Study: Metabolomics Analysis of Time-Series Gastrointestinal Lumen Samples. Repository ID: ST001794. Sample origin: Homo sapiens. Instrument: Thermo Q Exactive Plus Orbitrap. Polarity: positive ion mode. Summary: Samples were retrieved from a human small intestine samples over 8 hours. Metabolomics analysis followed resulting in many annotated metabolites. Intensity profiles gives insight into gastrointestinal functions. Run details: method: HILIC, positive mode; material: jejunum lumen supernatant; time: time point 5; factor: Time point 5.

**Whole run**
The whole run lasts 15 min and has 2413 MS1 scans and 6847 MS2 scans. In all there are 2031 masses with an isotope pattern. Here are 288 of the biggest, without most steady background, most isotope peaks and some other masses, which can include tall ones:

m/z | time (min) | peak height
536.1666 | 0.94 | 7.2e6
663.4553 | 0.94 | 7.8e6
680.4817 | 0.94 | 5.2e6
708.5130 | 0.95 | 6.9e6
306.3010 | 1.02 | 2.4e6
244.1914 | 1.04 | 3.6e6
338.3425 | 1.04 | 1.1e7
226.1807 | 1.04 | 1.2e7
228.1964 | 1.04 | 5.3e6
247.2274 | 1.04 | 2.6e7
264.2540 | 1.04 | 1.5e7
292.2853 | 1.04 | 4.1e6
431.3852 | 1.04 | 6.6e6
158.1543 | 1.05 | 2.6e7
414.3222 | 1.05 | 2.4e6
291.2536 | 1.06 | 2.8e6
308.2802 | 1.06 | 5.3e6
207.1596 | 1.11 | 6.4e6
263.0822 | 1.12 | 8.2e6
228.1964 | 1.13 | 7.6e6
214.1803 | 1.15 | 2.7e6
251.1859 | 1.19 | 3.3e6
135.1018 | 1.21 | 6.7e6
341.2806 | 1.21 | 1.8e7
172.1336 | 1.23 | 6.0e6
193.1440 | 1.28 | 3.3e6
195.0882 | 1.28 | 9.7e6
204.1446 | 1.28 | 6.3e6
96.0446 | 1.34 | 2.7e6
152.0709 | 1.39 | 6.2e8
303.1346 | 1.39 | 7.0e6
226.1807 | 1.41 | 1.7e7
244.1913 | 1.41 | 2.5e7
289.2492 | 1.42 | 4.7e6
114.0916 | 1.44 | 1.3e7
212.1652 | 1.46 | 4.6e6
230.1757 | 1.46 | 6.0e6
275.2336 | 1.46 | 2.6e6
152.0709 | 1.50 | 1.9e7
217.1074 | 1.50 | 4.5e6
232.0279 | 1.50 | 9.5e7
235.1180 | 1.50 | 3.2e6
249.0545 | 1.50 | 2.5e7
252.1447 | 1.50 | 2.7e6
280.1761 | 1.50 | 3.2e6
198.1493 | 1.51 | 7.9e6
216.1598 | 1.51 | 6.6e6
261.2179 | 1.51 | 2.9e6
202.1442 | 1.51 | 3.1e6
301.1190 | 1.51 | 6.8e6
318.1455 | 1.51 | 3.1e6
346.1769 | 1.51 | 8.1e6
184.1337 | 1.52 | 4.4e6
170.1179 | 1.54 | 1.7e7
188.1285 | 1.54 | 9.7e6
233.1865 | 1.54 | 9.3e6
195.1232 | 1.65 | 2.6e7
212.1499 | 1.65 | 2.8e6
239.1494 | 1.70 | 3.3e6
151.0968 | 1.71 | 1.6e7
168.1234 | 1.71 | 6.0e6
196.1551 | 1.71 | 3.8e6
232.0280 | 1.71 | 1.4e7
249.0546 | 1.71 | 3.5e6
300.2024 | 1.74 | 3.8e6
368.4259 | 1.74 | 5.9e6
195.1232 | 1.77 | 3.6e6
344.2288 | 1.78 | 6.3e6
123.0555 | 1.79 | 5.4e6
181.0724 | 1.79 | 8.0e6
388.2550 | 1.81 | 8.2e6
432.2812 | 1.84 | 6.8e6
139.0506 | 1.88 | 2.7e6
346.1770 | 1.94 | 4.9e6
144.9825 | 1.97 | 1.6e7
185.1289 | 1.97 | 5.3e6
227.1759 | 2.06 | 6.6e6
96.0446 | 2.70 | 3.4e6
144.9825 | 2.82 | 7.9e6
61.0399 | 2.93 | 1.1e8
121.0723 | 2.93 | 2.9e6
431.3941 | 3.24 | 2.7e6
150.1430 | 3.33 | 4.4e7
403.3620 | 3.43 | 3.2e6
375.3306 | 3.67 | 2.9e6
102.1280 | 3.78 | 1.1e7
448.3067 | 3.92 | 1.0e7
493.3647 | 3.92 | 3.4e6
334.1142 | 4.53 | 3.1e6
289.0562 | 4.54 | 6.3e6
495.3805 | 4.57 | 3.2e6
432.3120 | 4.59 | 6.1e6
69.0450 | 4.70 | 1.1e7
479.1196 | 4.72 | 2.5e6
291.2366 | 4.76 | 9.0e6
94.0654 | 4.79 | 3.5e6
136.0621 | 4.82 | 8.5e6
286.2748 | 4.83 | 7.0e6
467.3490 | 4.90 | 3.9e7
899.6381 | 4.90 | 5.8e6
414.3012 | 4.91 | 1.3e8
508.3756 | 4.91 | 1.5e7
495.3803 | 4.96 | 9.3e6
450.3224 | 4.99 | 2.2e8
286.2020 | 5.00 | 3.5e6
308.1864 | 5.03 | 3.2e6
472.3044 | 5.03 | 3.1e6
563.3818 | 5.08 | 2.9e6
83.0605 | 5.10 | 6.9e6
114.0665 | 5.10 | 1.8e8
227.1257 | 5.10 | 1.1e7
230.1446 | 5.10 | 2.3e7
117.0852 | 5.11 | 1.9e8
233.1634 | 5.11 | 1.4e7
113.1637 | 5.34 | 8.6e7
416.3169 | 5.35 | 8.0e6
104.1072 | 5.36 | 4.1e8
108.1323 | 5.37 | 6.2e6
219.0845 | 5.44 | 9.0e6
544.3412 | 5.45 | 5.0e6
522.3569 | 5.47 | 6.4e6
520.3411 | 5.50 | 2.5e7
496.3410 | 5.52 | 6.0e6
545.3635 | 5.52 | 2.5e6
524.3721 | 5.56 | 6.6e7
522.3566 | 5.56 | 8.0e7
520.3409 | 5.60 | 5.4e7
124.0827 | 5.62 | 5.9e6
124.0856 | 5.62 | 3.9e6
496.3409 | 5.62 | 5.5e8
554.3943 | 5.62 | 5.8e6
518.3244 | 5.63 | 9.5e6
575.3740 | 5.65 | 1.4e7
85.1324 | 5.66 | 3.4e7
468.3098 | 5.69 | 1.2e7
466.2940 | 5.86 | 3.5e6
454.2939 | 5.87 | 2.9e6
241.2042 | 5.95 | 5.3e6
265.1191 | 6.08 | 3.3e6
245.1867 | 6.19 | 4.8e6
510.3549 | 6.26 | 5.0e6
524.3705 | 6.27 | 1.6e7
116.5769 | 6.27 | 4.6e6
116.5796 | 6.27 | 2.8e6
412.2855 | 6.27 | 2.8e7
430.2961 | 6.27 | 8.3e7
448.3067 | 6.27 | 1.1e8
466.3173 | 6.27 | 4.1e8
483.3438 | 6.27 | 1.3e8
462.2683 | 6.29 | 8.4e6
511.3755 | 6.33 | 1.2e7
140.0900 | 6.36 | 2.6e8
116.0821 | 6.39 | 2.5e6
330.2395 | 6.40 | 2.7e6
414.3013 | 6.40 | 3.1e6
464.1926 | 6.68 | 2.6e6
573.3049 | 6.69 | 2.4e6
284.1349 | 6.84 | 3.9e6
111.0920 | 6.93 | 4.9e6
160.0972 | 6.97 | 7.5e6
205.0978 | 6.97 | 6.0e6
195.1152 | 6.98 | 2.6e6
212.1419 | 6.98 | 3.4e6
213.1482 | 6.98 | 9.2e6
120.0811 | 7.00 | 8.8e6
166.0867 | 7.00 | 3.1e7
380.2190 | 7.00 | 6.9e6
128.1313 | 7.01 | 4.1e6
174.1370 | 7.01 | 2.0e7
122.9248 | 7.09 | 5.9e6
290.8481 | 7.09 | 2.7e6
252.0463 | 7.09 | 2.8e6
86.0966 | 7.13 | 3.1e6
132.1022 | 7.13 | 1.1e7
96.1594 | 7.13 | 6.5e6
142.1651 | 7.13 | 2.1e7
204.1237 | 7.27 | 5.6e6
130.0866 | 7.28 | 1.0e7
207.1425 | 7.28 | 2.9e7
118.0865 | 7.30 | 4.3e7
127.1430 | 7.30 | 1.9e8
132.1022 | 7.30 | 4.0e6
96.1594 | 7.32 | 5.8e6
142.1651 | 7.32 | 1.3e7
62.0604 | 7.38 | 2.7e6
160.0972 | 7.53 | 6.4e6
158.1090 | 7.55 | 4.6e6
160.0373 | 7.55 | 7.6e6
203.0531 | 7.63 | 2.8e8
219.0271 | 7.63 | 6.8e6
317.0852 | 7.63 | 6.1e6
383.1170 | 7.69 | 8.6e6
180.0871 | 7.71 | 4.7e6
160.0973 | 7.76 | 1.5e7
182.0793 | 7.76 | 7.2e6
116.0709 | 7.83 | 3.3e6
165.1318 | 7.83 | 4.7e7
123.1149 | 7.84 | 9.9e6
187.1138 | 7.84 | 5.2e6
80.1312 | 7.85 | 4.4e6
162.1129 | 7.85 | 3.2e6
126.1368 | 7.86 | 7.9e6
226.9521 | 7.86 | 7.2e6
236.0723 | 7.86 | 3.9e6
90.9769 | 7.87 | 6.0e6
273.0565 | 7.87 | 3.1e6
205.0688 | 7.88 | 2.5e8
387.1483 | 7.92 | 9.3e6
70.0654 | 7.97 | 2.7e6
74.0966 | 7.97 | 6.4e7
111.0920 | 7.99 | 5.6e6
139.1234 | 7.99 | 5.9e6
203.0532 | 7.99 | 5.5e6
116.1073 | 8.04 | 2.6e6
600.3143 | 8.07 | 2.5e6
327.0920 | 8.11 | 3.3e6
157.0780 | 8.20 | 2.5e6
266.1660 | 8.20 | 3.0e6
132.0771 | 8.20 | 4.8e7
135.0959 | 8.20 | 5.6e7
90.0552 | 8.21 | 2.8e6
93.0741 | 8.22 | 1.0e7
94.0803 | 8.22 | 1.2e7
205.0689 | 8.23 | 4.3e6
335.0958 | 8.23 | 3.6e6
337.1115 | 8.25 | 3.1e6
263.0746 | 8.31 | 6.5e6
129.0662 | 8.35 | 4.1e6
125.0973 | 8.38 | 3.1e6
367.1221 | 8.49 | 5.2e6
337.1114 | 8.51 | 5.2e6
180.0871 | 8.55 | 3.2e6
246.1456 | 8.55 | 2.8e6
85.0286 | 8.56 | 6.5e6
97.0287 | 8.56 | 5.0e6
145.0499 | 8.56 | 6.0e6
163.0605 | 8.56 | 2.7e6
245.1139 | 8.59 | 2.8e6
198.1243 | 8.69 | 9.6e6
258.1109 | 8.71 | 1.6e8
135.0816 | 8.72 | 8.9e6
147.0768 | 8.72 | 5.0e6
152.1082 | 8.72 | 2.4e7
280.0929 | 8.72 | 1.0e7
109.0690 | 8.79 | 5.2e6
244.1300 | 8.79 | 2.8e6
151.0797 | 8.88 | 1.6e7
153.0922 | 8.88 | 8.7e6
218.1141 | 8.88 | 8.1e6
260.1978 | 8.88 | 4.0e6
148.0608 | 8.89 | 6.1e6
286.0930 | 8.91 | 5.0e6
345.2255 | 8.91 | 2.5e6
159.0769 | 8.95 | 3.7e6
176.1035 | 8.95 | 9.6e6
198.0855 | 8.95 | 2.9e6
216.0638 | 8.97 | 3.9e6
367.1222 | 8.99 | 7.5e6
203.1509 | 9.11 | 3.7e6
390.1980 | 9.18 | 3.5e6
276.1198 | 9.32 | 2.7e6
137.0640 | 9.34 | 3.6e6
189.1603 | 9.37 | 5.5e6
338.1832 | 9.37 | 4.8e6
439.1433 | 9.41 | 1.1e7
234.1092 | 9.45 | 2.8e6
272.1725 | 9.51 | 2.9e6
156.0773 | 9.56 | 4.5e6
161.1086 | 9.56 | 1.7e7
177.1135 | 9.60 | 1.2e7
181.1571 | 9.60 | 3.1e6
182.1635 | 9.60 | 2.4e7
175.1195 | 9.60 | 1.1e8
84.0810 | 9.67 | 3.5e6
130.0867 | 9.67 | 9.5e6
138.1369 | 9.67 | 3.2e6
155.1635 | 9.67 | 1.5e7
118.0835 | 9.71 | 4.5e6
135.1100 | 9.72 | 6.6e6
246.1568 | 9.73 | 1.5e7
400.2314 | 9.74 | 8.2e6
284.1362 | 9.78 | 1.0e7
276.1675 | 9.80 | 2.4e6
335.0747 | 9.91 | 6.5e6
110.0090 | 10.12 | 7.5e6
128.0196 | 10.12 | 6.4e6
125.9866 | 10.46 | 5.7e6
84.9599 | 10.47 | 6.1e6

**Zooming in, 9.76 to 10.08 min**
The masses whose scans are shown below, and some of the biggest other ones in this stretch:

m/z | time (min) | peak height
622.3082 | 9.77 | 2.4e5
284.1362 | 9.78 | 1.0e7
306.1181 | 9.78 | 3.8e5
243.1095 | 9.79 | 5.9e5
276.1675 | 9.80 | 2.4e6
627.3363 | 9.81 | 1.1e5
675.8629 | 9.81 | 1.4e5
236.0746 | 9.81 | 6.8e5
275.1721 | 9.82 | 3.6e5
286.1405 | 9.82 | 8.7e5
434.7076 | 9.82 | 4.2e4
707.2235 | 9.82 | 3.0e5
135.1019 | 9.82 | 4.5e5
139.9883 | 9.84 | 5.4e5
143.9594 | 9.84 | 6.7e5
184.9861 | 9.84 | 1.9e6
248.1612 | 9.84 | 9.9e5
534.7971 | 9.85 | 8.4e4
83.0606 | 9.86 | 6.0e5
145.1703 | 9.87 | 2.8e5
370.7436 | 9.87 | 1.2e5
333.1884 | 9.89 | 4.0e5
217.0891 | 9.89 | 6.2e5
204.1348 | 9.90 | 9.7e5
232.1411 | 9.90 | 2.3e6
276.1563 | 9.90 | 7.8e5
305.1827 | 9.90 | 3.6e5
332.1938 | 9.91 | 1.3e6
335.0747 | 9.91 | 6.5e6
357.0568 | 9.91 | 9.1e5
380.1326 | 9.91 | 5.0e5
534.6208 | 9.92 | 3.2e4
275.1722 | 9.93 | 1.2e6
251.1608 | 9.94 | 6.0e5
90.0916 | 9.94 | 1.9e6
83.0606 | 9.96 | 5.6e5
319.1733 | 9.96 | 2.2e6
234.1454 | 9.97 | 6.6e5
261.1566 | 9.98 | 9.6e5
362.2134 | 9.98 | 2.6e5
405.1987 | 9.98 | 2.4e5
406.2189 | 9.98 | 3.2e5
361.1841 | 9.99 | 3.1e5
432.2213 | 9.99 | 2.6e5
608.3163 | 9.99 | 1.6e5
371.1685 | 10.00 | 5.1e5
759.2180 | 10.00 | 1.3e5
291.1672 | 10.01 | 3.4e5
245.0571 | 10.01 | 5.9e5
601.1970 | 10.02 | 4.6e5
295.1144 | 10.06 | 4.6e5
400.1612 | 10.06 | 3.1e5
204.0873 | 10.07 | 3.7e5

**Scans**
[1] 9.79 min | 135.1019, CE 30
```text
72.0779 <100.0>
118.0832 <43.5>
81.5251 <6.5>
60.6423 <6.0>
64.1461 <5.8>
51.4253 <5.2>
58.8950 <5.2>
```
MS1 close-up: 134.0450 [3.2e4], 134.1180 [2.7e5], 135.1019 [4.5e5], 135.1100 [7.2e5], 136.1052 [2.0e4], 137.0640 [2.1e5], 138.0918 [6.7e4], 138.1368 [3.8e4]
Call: Ion formula probably C6H15O3+. Much of the strong signal is not assigned to this ion. The spectrum may be mixed.

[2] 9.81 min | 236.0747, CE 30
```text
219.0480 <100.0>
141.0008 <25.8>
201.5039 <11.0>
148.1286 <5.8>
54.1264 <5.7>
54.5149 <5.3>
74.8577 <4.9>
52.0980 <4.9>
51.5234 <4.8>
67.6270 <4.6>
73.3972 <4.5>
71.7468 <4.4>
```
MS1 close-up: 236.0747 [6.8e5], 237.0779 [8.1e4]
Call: Ion formula probably C12H14NO2S+.
Annotated peaks: 141.0008: C6H5O2S+ | 219.0480: C12H11O2S+

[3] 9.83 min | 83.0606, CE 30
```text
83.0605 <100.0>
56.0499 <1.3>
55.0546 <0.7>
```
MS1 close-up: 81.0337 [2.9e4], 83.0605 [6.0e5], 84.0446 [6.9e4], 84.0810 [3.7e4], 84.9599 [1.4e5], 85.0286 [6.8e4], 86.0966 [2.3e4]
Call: Likely formula C4H6N2 ([M+H]+, ion C4H7N2+).
Annotated peaks: 56.0499: C3H6N+ | 83.0605: C4H7N2+ precursor
Structure candidates for C4H6N2 [M+H]+, most likely first: Fomepizole, Cc1cn[nH]c1 (0.35) | 4-methylimidazole, Cc1cnc[nH]1 (0.05) | N-methylpyrazole, Cn1cccn1 (0.04) | 5-methyl-1H-pyrazole, Cc1ccn[nH]1 (0.03) | 1-Methylimidazole, Cn1ccnc1 (0.03) | not listed (0.50)

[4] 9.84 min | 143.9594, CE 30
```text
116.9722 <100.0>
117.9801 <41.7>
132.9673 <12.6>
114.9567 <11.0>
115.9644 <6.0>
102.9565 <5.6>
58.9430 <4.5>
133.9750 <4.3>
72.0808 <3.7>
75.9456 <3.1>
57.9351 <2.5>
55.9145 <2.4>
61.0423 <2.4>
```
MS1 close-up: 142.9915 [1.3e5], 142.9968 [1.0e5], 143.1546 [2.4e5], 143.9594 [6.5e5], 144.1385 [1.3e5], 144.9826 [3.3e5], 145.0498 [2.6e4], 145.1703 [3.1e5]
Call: Reads as inorganic or metal-containing ion.

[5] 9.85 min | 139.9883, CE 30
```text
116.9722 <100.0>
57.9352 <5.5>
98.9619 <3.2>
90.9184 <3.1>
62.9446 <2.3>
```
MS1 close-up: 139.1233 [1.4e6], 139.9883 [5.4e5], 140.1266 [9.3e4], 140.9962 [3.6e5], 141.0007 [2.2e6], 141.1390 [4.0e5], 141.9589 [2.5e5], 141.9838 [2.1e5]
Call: Reads as inorganic or metal-containing ion.

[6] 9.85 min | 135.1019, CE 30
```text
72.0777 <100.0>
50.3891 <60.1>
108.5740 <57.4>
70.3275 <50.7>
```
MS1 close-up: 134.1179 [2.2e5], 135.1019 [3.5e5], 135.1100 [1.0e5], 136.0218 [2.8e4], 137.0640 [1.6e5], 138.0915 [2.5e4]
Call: Ion formula probably C6H15O3+. This scan alone may not settle the call. Much of the strong signal is not assigned to this ion.

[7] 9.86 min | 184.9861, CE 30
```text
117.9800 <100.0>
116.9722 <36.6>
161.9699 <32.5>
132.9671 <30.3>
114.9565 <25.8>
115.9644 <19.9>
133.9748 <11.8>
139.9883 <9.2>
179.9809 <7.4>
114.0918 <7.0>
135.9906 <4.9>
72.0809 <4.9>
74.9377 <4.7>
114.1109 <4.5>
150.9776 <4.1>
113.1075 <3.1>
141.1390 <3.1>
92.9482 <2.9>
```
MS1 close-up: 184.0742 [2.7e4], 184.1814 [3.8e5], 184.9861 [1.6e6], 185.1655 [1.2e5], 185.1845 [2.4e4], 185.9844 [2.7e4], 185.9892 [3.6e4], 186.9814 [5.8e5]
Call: Reads as inorganic or metal-containing ion.

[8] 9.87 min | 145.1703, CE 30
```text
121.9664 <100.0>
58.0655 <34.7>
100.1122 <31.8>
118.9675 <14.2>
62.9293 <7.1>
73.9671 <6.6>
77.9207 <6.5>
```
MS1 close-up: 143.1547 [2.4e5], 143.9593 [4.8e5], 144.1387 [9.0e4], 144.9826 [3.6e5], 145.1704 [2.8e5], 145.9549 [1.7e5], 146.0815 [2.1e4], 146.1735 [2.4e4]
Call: Likely formula C8H20N2 ([M+H]+, ion C8H21N2+). Much of the strong signal is not assigned to this ion. The spectrum may be mixed.

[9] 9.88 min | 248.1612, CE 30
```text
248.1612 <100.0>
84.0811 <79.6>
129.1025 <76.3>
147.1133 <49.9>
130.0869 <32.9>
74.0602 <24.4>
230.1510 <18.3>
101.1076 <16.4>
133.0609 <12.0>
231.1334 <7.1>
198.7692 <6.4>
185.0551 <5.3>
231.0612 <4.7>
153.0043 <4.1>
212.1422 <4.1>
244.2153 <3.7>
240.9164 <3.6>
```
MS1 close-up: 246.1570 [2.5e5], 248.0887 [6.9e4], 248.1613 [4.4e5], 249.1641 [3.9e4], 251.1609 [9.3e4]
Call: Level 3: related to the [M+H]+ ion of Alpha-Aspartyl-lysine, NCCCCC(NC(=O)C(N)CC(=O)O)C(=O)O, with +H2 -O (-13.9793 Da). (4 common, 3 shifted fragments) Formula C10H21N3O4, [M+H]+. The link is tentative.
Annotated peaks: 74.0602: C3H8NO+ | 84.0811: C5H10N+ | 101.1076: C5H13N2+ | 129.1025: C6H13N2O+ | 130.0869: C6H12NO2+ | 147.1133: C6H15N2O2+ | 230.1510: C10H20N3O3+ | 248.1612: C10H22N3O4+ precursor

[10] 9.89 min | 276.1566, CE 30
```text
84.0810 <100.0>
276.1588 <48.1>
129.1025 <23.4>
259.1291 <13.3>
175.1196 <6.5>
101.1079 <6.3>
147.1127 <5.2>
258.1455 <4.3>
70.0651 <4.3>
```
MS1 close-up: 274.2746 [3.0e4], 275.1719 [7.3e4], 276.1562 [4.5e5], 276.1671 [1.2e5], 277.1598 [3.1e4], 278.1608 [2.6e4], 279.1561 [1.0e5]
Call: Tentatively lysylglutamic acid, NCCCCC(N)C(=O)NC(CCC(=O)O)C(=O)O or a related isomer (C11H21N3O5, [M+H]+). Class: Carboxylic acids and derivatives.
Annotated peaks: 70.0651: C4H8N+ | 84.0810: C5H10N+ | 101.1079: C5H13N2+ | 129.1025: C6H13N2O+ | 147.1127: C6H15N2O2+ | 258.1455: C11H20N3O4+ | 259.1291: C11H19N2O5+ | 276.1588: C11H22N3O5+ precursor

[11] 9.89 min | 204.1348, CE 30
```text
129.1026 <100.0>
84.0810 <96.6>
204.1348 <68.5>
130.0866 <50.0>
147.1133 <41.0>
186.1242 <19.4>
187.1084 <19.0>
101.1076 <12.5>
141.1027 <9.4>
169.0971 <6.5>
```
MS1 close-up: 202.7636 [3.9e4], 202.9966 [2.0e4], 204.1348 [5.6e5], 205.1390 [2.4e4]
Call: Tentatively GK dipeptide, NCCCCC(NC(=O)CN)C(=O)O or a related isomer (C8H17N3O3, [M+H]+). Class: Carboxylic acids and derivatives.
Annotated peaks: 84.0810: C5H10N+ | 101.1076: C5H13N2+ | 129.1026: C6H13N2O+ | 130.0866: C6H12NO2+ | 141.1027: C7H13N2O+ | 147.1133: C6H15N2O2+ | 169.0971: C8H13N2O2+ | 186.1242: C8H16N3O2+ | 187.1084: C8H15N2O3+ | 204.1348: C8H18N3O3+ precursor

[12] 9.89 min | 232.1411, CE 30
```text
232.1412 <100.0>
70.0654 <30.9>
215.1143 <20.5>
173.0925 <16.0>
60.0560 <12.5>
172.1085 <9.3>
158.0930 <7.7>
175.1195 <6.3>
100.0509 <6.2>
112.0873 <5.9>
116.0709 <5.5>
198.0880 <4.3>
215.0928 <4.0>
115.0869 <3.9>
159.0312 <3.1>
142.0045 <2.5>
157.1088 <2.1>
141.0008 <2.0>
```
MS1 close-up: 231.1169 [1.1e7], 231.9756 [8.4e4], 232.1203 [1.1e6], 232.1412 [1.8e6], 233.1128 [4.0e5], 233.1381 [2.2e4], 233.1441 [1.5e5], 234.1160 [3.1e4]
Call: Composition C8H18N5O3+; not identified further. Class: Carboxylic acids and derivatives.
Annotated peaks: 70.0654: C4H8N+ | 100.0509: C3H6N3O+ | 112.0873: C5H10N3+ | 115.0869: C5H11N2O+ | 116.0709: C5H10NO2+ | 157.1088: C6H13N4O+ | 158.0930: C6H12N3O2+ | 172.1085: C7H14N3O2+ | 173.0925: C7H13N2O3+ | 175.1195: C6H15N4O2+ | 215.1143: C8H15N4O3+ | 232.1412: C8H18N5O3+ precursor

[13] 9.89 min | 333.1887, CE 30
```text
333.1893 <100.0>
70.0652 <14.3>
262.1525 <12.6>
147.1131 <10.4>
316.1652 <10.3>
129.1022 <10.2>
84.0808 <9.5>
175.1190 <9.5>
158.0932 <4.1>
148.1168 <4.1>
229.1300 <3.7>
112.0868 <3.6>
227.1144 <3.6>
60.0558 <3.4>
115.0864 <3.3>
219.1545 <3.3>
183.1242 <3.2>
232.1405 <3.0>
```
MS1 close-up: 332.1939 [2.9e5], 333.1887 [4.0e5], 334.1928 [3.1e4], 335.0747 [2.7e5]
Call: Formula candidates: C12H25N6O5+ 0.73. The first would be C12H24N6O5 as [M+H]+. If C12H25N6O5+: assigned ions: 262.1525 C9H20N5O4+, 232.1405 C8H18N5O3+, 229.1300 C9H17N4O3+, 227.1144 C9H15N4O3+, 183.1242 C8H15N4O+, 175.1190 C6H15N4O2+, 158.0932 C6H12N3O2+, 147.1131 C6H15N2O2+, 129.1022 C6H13N2O+, 115.0864 C5H11N2O+, 112.0868 C5H10N3+, 84.0808 C5H10N+, 70.0652 C4H8N+. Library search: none.

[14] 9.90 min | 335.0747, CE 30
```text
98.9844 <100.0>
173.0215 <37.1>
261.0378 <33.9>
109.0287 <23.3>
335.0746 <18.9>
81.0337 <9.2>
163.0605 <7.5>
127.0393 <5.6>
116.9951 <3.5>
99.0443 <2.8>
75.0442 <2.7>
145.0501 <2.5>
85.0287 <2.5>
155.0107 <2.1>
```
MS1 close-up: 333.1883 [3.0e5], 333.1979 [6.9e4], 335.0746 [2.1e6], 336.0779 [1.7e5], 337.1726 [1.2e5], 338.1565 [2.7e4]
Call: Likely formula C9H19O11P ([M+H]+, ion C9H20O11P+). Class: Glycerophospholipids.
Annotated peaks: 81.0337: C5H5O+ | 98.9844: H4O4P+ | 109.0287: C6H5O2+ | 127.0393: C6H7O3+ | 163.0605: C6H11O5+ | 173.0215: C3H10O6P+ | 261.0378: C6H14O9P+ | 335.0746: C9H20O11P+ precursor
Structure candidates for C9H19O11P [M+H]+, most likely first: Glycerylphosphoinositol, O=P(O)(OCC(O)CO)OC1C(O)C(O)C(O)C(O)C1O (0.39) | O=P(O)(OCC(O)CO)OC1OC(CO)C(O)C(O)C1O (0.04) | O=P(O)(OC(CO)CO)OC1C(O)C(O)C(O)C(O)C1O (in silico) (0.03) | not listed (0.54)

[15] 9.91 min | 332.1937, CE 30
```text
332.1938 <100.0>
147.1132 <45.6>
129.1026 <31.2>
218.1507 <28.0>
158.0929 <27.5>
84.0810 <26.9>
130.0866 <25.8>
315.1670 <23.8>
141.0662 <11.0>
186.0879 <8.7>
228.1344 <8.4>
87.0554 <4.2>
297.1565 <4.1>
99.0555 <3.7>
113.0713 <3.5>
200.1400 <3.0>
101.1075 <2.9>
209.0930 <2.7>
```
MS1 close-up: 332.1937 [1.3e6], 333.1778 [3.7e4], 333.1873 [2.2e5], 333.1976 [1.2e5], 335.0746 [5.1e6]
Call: Likely formula C13H25N5O5 ([M+H]+, ion C13H26N5O5+). Class: Polypeptides.
Annotated peaks: 84.0810: C5H10N+ | 87.0554: C3H7N2O+ | 99.0555: C4H7N2O+ | 101.1075: C5H13N2+ | 113.0713: C5H9N2O+ | 129.1026: C6H13N2O+ | 130.0866: C6H12NO2+ | 141.0662: C6H9N2O2+ | 147.1132: C6H15N2O2+ | 158.0929: C6H12N3O2+ | 186.0879: C7H12N3O3+ | 200.1400: C9H18N3O2+ | 209.0930: C10H13N2O3+ | 218.1507: C9H20N3O3+ | 228.1344: C10H18N3O3+ | 297.1565: C13H21N4O4+ | 315.1670: C13H23N4O5+ | 332.1938: C13H26N5O5+ precursor
Structure candidates for C13H25N5O5 [M+H]+, most likely first: asparagylalanyllysine, CC(NC(=O)C(N)CC(N)=O)C(=O)NC(CCCCN)C(=O)O (0.24) | CC(NC(=O)CNC(=O)CN)C(=O)NC(CCCCN)C(=O)O (in silico) (0.03) | not listed (0.73)

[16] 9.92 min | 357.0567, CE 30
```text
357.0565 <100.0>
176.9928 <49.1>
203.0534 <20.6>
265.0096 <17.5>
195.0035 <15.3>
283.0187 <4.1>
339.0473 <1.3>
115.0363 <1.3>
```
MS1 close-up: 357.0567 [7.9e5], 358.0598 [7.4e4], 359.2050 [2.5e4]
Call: Comes out with scan 14, and together they fit one molecule, C9H19O11P, as [M+H]+ there and [M+Na]+ here. That would make the ion C9H19NaO11P+.
Annotated peaks: 176.9928: C3H7NaO5P+ | 195.0035: C3H9NaO6P+ | 203.0534: C6H12NaO6+ | 265.0096: C6H11NaO8P+ | 283.0187: C6H13NaO9P+ | 357.0565: C9H19NaO11P+ precursor
Structure candidates for C9H19O11P [M+Na]+, most likely first: Glycerylphosphoinositol, O=P(O)(OCC(O)CO)OC1C(O)C(O)C(O)C(O)C1O (0.40) | O=P(O)(OC(CO)CO)OC1C(O)C(O)C(O)C(O)C1O (in silico) (0.05) | O=P(O)(OCC(O)CO)OC1OC(CO)C(O)C(O)C1O (0.04) | not listed (0.51)

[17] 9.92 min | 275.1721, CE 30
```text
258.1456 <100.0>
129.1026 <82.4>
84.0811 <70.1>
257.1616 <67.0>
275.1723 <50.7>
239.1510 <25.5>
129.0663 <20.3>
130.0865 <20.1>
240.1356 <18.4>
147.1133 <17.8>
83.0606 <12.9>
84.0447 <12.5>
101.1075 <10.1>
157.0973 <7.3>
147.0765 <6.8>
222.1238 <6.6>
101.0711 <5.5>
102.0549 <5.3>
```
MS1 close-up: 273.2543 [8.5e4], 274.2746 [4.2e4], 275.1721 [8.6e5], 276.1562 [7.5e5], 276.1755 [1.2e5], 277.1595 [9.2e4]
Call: Tentatively Gln-Lys, NCCCCC(NC(=O)C(N)CCC(N)=O)C(=O)O or a related isomer (C11H22N4O4, [M+H]+).
Annotated peaks: 83.0606: C4H7N2+ | 84.0447: C4H6NO+ | 84.0811: C5H10N+ | 101.0711: C4H9N2O+ | 101.1075: C5H13N2+ | 102.0549: C4H8NO2+ | 129.0663: C5H9N2O2+ | 129.1026: C6H13N2O+ | 130.0865: C6H12NO2+ | 147.0765: C5H11N2O3+ | 147.1133: C6H15N2O2+ | 157.0973: C7H13N2O2+ | 222.1238: C11H16N3O2+ | 239.1510: C11H19N4O2+ | 240.1356: C11H18N3O3+ | 257.1616: C11H21N4O3+ | 258.1456: C11H20N3O4+ | 275.1723: C11H23N4O4+ precursor

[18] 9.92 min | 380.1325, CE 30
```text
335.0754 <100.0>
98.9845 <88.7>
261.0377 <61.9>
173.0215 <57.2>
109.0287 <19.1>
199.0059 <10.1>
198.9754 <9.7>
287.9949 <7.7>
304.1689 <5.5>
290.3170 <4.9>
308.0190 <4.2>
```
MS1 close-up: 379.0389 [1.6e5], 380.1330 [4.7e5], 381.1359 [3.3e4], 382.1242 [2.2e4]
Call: Ion formula probably C11H27NO11P+.
Annotated peaks: 98.9845: H4O4P+ | 109.0287: C6H5O2+ | 173.0215: C3H10O6P+ | 261.0377: C6H14O9P+ | 335.0754: C9H20O11P+

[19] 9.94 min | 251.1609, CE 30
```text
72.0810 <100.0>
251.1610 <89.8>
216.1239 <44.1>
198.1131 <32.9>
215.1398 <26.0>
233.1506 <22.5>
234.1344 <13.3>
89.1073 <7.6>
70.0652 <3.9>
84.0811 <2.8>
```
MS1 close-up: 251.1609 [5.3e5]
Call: Likely formula C10H22N2O5 ([M+H]+, ion C10H23N2O5+). Class: Organooxygen compounds.
Annotated peaks: 72.0810: C4H10N+ | 89.1073: C4H13N2+ | 198.1131: C10H16NO3+ | 215.1398: C10H19N2O3+ | 216.1239: C10H18NO4+ | 233.1506: C10H21N2O4+ | 234.1344: C10H20NO5+ | 251.1610: C10H23N2O5+ precursor
Structure candidates for C10H22N2O5 [M+H]+, most likely first: NCCCCNCC(=O)C(O)C(O)C(O)CO (in silico) (0.05) | NCCCCNC1C(O)OC(CO)C(O)C1O (in silico) (0.04) | NCCCCNCC1(O)OC(CO)C(O)C1O (in silico) (0.04) | NCCCCNC(C=O)C(O)C(O)C(O)CO (in silico) (0.03) | not listed (0.84)

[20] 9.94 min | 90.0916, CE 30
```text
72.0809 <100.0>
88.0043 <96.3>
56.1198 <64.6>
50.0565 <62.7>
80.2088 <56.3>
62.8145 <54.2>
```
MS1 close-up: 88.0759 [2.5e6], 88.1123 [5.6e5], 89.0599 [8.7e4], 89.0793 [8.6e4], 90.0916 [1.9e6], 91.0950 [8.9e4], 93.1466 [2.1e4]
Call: Likely formula C4H11NO ([M+H]+, ion C4H12NO+). Much of the strong signal is not assigned to this ion.

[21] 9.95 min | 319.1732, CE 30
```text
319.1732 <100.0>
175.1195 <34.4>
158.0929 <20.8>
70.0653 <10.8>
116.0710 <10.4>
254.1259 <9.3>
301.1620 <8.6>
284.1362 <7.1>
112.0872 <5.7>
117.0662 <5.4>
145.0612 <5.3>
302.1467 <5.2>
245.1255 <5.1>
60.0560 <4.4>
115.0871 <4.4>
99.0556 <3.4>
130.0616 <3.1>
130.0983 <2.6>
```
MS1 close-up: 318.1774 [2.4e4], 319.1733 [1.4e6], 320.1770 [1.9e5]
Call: Likely formula C11H22N6O5 ([M+H]+, ion C11H23N6O5+).
Annotated peaks: 70.0653: C4H8N+ | 99.0556: C4H7N2O+ | 112.0872: C5H10N3+ | 115.0871: C5H11N2O+ | 116.0710: C5H10NO2+ | 117.0662: C4H9N2O2+ | 130.0616: C4H8N3O2+ | 130.0983: C5H12N3O+ | 145.0612: C5H9N2O3+ | 158.0929: C6H12N3O2+ | 175.1195: C6H15N4O2+ | 245.1255: C9H17N4O4+ | 254.1259: C10H16N5O3+ | 284.1362: C11H18N5O4+ | 301.1620: C11H21N6O4+ | 302.1467: C11H20N5O5+ | 319.1732: C11H23N6O5+ precursor
Structure candidates for C11H22N6O5 [M+H]+, most likely first: Gly-Ser-Arg, NCC(=O)NC(CO)C(=O)NC(CCCN=C(N)N)C(=O)O (0.36) | not listed (0.64)

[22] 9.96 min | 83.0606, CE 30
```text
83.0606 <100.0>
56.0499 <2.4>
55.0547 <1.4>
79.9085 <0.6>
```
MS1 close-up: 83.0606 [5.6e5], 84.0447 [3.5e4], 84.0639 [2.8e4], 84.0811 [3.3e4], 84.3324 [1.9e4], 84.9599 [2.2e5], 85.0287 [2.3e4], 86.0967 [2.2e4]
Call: Likely formula C4H6N2 ([M+H]+, ion C4H7N2+).
Annotated peaks: 56.0499: C3H6N+ | 83.0606: C4H7N2+ precursor
Structure candidates for C4H6N2 [M+H]+, most likely first: Fomepizole, Cc1cn[nH]c1 (0.29) | 2-Methylimidazole, Cc1ncc[nH]1 (0.04) | 1-Methylimidazole, Cn1ccnc1 (0.03) | not listed (0.64)

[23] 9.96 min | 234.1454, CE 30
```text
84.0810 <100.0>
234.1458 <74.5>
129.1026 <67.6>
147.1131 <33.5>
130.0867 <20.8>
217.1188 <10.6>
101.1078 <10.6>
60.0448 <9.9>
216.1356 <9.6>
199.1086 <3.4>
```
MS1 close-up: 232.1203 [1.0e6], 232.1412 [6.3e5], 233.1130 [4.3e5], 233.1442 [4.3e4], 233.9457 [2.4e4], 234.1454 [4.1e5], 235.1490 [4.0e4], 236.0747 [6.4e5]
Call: Likely Seryl-lysine, NCCCCC(NC(=O)C(N)CO)C(=O)O or a close isomer (C9H19N3O4, [M+H]+).
Annotated peaks: 60.0448: C2H6NO+ | 84.0810: C5H10N+ | 101.1078: C5H13N2+ | 129.1026: C6H13N2O+ | 130.0867: C6H12NO2+ | 147.1131: C6H15N2O2+ | 216.1356: C9H18N3O3+ | 217.1188: C9H17N2O4+ | 234.1458: C9H20N3O4+ precursor

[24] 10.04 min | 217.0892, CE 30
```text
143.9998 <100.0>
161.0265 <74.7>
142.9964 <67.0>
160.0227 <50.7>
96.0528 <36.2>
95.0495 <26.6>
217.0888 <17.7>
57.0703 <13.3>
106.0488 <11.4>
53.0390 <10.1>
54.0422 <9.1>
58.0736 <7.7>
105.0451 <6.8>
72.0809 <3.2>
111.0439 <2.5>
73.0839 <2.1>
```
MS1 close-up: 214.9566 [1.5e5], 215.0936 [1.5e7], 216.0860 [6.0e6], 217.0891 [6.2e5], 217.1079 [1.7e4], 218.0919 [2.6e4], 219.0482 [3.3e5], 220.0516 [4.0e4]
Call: Reads as magnesium adduct ion (MgC4H16N3O4Na+).

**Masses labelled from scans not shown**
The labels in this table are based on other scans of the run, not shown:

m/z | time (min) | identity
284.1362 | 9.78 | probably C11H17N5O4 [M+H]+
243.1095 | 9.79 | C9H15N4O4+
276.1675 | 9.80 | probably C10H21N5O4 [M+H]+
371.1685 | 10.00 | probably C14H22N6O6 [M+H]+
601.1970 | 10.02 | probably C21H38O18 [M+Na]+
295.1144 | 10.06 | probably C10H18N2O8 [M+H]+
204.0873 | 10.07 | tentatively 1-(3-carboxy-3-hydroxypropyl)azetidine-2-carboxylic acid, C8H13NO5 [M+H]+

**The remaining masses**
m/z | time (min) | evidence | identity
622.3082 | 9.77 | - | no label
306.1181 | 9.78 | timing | probably [M+Na]+ of the molecule that gives 284.1362 (C11H17N5O4)
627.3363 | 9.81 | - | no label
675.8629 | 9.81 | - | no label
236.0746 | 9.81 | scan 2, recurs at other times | tentatively C12H14NO2S+ (perhaps background, or a peak's tail)
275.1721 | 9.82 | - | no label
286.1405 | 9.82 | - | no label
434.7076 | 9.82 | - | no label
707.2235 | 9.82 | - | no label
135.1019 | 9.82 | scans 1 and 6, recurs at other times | tentatively C6H15O3+ (the spectrum may be mixed) (perhaps background, or a peak's tail)
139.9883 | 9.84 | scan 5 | probably an inorganic or metal-containing ion
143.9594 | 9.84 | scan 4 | probably an inorganic or metal-containing ion
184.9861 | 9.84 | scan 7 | probably an inorganic or metal-containing ion
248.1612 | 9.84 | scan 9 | probably C10H21N3O4 [M+H]+
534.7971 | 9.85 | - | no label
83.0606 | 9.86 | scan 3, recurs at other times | probably C4H6N2 [M+H]+ (perhaps background, or a peak's tail)
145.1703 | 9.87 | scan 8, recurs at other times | probably C8H20N2 [M+H]+ (the spectrum may be mixed) (perhaps background, or a peak's tail)
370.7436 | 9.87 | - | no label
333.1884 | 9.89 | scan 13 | no label
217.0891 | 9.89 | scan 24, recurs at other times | probably a magnesium adduct ion (perhaps background, or a peak's tail)
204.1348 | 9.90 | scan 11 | tentatively GK dipeptide or an isomer, C8H17N3O3 [M+H]+
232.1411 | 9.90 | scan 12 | C8H18N5O3+
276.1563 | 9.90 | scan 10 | tentatively lysylglutamic acid or an isomer, C11H21N3O5 [M+H]+
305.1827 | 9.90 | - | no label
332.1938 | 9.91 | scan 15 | probably C13H25N5O5 [M+H]+
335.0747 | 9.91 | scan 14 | probably C9H19O11P [M+H]+
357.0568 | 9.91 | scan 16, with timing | probably [M+Na]+ of the molecule that gives 335.0747 (C9H19O11P)
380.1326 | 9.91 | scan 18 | tentatively C11H27NO11P+
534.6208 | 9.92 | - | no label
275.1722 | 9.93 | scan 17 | tentatively Gln-Lys or an isomer, C11H22N4O4 [M+H]+
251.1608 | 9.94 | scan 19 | probably C10H22N2O5 [M+H]+
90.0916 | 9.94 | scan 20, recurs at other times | probably C4H11NO [M+H]+ (the spectrum may be mixed) (perhaps background, or a peak's tail)
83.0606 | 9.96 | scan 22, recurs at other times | probably C4H6N2 [M+H]+ (perhaps background, or a peak's tail)
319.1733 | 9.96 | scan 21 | probably C11H22N6O5 [M+H]+
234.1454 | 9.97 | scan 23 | likely Seryl-lysine or an isomer, C9H19N3O4 [M+H]+
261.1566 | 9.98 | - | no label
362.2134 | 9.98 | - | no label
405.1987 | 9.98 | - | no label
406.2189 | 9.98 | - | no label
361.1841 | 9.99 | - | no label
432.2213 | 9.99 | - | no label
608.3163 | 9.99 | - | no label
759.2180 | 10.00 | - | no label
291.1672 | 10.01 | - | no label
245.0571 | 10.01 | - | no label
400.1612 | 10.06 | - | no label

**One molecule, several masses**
- At 9.78 min, 2 masses probably come from one molecule, C11H17N5O4: 284.1362 [M+H]+ and 306.1181 [M+Na]+.
- At 9.91 min, 2 masses probably come from one molecule, C9H19O11P: 335.0747 [M+H]+ and 357.0568 [M+Na]+.